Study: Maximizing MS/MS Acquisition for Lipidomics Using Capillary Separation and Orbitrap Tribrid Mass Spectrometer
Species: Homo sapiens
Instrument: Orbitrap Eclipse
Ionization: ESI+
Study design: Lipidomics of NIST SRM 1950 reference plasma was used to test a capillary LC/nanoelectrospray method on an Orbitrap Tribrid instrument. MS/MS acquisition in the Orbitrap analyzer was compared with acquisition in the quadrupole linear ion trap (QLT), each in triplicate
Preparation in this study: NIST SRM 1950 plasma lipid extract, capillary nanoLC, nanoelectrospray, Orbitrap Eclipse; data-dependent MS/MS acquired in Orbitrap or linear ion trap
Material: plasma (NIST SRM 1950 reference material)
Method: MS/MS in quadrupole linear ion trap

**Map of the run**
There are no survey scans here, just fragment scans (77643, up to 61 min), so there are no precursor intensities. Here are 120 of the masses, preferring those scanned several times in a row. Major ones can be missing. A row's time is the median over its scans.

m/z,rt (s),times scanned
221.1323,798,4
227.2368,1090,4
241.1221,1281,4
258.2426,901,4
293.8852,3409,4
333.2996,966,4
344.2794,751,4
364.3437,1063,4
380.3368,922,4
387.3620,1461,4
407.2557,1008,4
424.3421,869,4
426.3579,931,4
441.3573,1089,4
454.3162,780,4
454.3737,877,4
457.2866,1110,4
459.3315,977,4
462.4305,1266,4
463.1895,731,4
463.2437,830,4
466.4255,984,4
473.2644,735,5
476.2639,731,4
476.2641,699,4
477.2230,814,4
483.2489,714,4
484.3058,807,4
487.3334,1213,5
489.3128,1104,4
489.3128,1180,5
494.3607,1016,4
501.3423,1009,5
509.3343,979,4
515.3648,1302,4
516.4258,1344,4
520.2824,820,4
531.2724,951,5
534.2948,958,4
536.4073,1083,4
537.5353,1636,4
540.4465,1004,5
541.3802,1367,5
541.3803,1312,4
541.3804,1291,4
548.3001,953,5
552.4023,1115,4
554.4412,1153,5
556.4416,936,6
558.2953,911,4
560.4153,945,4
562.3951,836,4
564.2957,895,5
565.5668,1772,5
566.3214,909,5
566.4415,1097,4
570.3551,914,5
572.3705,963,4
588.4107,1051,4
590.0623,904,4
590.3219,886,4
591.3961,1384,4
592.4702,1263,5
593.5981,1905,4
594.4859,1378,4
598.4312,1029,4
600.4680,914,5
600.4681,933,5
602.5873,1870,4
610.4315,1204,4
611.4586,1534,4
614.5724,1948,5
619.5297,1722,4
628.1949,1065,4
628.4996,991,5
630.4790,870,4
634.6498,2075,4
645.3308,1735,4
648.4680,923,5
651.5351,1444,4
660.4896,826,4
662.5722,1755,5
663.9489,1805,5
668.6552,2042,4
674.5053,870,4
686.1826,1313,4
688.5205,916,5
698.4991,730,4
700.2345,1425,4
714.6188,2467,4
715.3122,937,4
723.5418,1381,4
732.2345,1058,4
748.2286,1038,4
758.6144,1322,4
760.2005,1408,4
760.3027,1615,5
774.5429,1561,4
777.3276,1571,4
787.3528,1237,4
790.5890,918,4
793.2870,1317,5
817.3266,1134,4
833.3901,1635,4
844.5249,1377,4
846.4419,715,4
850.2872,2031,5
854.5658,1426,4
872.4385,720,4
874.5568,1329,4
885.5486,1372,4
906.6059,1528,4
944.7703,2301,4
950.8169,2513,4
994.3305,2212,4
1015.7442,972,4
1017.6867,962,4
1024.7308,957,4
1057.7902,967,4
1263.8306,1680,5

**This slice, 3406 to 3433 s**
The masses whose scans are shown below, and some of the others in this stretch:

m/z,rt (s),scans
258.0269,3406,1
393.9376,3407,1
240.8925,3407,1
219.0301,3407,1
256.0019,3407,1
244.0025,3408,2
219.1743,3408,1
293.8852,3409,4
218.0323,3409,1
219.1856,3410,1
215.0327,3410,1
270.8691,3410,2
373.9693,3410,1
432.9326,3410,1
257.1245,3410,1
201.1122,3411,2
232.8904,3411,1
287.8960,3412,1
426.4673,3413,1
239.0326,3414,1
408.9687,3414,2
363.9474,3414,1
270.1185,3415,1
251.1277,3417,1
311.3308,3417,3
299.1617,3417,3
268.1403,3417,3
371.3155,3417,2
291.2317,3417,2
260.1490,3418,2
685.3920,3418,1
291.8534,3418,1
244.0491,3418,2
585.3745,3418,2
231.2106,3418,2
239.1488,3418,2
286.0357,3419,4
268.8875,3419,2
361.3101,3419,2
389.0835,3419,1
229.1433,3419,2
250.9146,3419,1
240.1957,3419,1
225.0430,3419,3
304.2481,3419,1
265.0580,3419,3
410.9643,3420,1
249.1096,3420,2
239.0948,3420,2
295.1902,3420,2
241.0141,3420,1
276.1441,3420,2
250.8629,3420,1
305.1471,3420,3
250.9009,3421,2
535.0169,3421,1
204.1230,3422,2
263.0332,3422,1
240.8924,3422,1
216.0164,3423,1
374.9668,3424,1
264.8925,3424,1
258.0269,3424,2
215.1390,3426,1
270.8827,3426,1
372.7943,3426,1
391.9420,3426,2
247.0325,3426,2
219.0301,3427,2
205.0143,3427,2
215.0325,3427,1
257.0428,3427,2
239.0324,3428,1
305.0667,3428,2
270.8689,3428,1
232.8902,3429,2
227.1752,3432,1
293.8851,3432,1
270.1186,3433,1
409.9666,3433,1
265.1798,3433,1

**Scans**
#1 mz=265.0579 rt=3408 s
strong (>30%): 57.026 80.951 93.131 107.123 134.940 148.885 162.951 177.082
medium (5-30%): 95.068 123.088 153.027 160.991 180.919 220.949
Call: No annotation.

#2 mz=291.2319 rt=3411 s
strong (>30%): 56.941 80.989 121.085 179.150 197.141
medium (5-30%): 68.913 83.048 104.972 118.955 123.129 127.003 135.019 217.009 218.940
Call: Ion formula probably C19H31O2+. Some main peaks are unassigned, so the spectrum may be mixed.

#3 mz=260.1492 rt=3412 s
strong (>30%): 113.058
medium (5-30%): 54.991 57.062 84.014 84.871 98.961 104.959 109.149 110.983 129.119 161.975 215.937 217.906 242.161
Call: Ion formula probably C12H22NO5+. Some main peaks are unassigned, so the spectrum may be mixed.

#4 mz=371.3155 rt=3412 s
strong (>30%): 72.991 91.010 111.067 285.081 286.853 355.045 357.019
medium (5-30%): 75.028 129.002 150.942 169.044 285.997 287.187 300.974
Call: Ion formula probably C22H43O4+. Some main peaks are unassigned, so the spectrum may be mixed.

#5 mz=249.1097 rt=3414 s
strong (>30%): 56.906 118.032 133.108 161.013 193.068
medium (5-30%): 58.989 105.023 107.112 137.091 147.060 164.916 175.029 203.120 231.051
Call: Composition C12H18NaO4+; not identified further. This ion alone may not settle the call. Some main peaks are unassigned, so the spectrum may be mixed.

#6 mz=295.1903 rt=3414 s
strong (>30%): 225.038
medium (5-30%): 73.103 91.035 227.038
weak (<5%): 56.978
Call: Likely siloxane background ion. This scan alone may not settle the call.

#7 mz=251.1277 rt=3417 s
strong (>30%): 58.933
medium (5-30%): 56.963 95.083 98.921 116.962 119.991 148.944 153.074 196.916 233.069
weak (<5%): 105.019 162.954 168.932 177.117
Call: Composition C14H19O4+; not identified further. This scan alone may not settle the call. Some main peaks are unassigned, so the spectrum may be mixed.

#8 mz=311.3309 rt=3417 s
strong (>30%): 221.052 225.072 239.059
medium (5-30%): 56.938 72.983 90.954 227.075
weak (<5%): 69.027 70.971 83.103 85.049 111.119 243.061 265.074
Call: Likely siloxane background ion. This scan alone may not settle the call.

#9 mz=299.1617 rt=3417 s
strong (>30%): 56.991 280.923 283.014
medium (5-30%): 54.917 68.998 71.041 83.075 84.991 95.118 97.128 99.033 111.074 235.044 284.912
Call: Ion formula probably C17H24NaO3+. This ion alone may not settle the call.

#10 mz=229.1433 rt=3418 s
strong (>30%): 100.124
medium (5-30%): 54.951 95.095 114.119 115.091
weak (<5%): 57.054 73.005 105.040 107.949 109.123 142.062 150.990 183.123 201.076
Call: Ion formula probably C12H21O4+.

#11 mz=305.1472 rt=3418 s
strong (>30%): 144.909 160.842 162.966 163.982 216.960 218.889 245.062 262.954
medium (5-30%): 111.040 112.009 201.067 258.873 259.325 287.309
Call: Ion formula probably C14H22N2NaO4+. This ion alone may not settle the call. Some main peaks are unassigned, so the spectrum may be mixed.

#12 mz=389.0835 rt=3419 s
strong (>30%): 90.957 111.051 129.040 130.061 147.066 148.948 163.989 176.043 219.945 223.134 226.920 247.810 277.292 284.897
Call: Not annotated.

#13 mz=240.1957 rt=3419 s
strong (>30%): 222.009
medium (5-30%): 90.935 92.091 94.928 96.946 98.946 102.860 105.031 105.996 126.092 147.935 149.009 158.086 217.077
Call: Ion formula probably C14H26NO2+.

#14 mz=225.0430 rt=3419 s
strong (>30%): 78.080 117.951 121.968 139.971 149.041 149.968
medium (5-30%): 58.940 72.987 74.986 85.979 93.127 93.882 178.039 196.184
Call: Likely inorganic or metal-containing ion.

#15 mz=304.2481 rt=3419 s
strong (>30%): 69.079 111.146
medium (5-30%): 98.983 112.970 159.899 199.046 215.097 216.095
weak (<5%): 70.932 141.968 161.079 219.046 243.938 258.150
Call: Composition C16H34NO4+; not identified further. This scan alone may not settle the call. Some main peaks are unassigned, so the spectrum may be mixed.

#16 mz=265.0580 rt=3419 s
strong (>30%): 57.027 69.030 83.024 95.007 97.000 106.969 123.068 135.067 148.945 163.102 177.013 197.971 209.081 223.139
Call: Not annotated.

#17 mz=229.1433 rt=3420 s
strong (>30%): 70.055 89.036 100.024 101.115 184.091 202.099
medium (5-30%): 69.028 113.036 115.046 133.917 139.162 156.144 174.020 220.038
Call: Ion formula probably C12H21O4+. This ion alone may not settle the call. Some main peaks are unassigned, so the spectrum may be mixed.

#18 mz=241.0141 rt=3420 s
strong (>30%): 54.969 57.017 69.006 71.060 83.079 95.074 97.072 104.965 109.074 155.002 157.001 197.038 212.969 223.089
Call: Unknown.

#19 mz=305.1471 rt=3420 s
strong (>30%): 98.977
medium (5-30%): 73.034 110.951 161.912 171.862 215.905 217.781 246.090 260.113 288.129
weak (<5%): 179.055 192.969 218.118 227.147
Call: Ion formula probably C14H22N2NaO4+. This ion alone may not settle the call. Some main peaks are unassigned, so the spectrum may be mixed.

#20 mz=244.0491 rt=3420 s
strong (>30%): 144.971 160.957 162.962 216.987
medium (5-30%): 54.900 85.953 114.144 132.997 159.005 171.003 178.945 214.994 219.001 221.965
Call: Likely inorganic or metal-containing ion.

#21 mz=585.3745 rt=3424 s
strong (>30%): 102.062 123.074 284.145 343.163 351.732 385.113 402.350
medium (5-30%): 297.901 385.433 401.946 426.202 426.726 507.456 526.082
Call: Not annotated.

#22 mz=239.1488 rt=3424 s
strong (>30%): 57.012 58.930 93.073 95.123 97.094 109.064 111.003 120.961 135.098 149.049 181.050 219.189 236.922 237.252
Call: Unassigned.

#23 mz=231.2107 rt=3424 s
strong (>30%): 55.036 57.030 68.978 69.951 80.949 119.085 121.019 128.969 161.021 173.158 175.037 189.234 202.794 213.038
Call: Not annotated.

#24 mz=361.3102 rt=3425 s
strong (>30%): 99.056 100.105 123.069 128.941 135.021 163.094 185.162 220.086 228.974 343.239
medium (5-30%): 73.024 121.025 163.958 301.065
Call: Unassigned.

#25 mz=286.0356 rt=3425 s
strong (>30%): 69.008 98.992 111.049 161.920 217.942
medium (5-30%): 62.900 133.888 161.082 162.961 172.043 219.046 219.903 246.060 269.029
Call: Not annotated.

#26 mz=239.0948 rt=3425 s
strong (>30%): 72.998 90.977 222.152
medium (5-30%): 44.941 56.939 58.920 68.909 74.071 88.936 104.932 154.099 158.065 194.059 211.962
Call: No confident match or formula.

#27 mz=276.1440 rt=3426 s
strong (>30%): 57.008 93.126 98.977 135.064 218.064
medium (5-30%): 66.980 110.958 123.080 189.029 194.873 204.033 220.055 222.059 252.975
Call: Not annotated.

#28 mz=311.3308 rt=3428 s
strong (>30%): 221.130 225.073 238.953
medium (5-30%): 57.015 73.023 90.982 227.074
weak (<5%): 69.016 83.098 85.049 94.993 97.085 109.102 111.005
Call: Likely siloxane background ion. This scan alone may not settle the call.

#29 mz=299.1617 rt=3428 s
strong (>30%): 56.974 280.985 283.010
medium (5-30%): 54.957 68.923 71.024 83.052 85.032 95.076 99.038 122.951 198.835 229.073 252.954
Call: Ion formula probably C17H24NaO3+. This ion alone may not settle the call.

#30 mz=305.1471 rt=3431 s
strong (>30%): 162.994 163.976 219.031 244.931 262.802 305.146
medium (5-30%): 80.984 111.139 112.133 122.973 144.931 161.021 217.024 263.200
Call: Ion formula probably C14H22N2NaO4+. This ion alone may not settle the call. Some main peaks are unassigned, so the spectrum may be mixed.

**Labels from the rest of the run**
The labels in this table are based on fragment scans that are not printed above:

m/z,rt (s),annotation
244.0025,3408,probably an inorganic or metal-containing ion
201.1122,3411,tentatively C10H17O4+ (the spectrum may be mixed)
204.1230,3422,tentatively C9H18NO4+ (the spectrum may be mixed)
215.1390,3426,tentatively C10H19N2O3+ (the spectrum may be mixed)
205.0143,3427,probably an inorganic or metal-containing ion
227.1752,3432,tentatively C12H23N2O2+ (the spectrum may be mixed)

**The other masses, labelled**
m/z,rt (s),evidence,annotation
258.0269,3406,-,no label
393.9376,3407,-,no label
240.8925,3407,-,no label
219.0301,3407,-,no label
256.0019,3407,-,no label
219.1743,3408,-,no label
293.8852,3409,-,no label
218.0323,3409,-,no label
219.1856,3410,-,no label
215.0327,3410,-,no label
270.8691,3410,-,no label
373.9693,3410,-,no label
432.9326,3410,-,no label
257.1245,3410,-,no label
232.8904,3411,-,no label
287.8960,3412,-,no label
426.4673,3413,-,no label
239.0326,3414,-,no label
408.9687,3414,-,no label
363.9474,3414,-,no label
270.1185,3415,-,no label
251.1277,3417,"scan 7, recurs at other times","probably C14H19O4+ (the spectrum may be mixed) (perhaps background, or a peak's tail)"
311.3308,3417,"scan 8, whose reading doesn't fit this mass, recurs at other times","no label (perhaps background, or a peak's tail)"
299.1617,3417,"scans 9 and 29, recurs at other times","tentatively C17H24NaO3+ (perhaps background, or a peak's tail)"
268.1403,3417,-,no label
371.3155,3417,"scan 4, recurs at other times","tentatively C22H43O4+ (the spectrum may be mixed) (perhaps background, or a peak's tail)"
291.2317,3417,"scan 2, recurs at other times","tentatively C19H31O2+ (the spectrum may be mixed) (perhaps background, or a peak's tail)"
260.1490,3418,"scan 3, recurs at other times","tentatively C12H22NO5+ (the spectrum may be mixed) (perhaps background, or a peak's tail)"
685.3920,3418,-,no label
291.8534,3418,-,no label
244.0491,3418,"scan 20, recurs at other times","probably an inorganic or metal-containing ion (perhaps background, or a peak's tail)"
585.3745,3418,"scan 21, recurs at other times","no label (perhaps background, or a peak's tail)"
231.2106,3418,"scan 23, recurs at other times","no label (perhaps background, or a peak's tail)"
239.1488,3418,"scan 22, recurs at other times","no label (perhaps background, or a peak's tail)"
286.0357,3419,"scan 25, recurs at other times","no label (perhaps background, or a peak's tail)"
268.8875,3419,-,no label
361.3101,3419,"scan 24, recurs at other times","no label (perhaps background, or a peak's tail)"
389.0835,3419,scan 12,no label
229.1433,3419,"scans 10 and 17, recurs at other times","tentatively C12H21O4+ (perhaps background, or a peak's tail)"
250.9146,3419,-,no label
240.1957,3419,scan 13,tentatively C14H26NO2+
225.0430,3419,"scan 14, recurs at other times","probably an inorganic or metal-containing ion (perhaps background, or a peak's tail)"
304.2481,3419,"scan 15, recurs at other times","probably C16H34NO4+ (the spectrum may be mixed) (perhaps background, or a peak's tail)"
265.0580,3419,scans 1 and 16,no label
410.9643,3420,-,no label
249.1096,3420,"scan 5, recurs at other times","probably C12H18NaO4+ (the spectrum may be mixed) (perhaps background, or a peak's tail)"
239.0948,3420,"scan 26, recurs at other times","no label (perhaps background, or a peak's tail)"
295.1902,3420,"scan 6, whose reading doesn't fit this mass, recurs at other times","no label (perhaps background, or a peak's tail)"
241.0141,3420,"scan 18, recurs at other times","no label (perhaps background, or a peak's tail)"
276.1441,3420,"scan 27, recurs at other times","no label (perhaps background, or a peak's tail)"
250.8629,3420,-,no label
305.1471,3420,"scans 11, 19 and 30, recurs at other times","tentatively C14H22N2NaO4+ (the spectrum may be mixed) (perhaps background, or a peak's tail)"
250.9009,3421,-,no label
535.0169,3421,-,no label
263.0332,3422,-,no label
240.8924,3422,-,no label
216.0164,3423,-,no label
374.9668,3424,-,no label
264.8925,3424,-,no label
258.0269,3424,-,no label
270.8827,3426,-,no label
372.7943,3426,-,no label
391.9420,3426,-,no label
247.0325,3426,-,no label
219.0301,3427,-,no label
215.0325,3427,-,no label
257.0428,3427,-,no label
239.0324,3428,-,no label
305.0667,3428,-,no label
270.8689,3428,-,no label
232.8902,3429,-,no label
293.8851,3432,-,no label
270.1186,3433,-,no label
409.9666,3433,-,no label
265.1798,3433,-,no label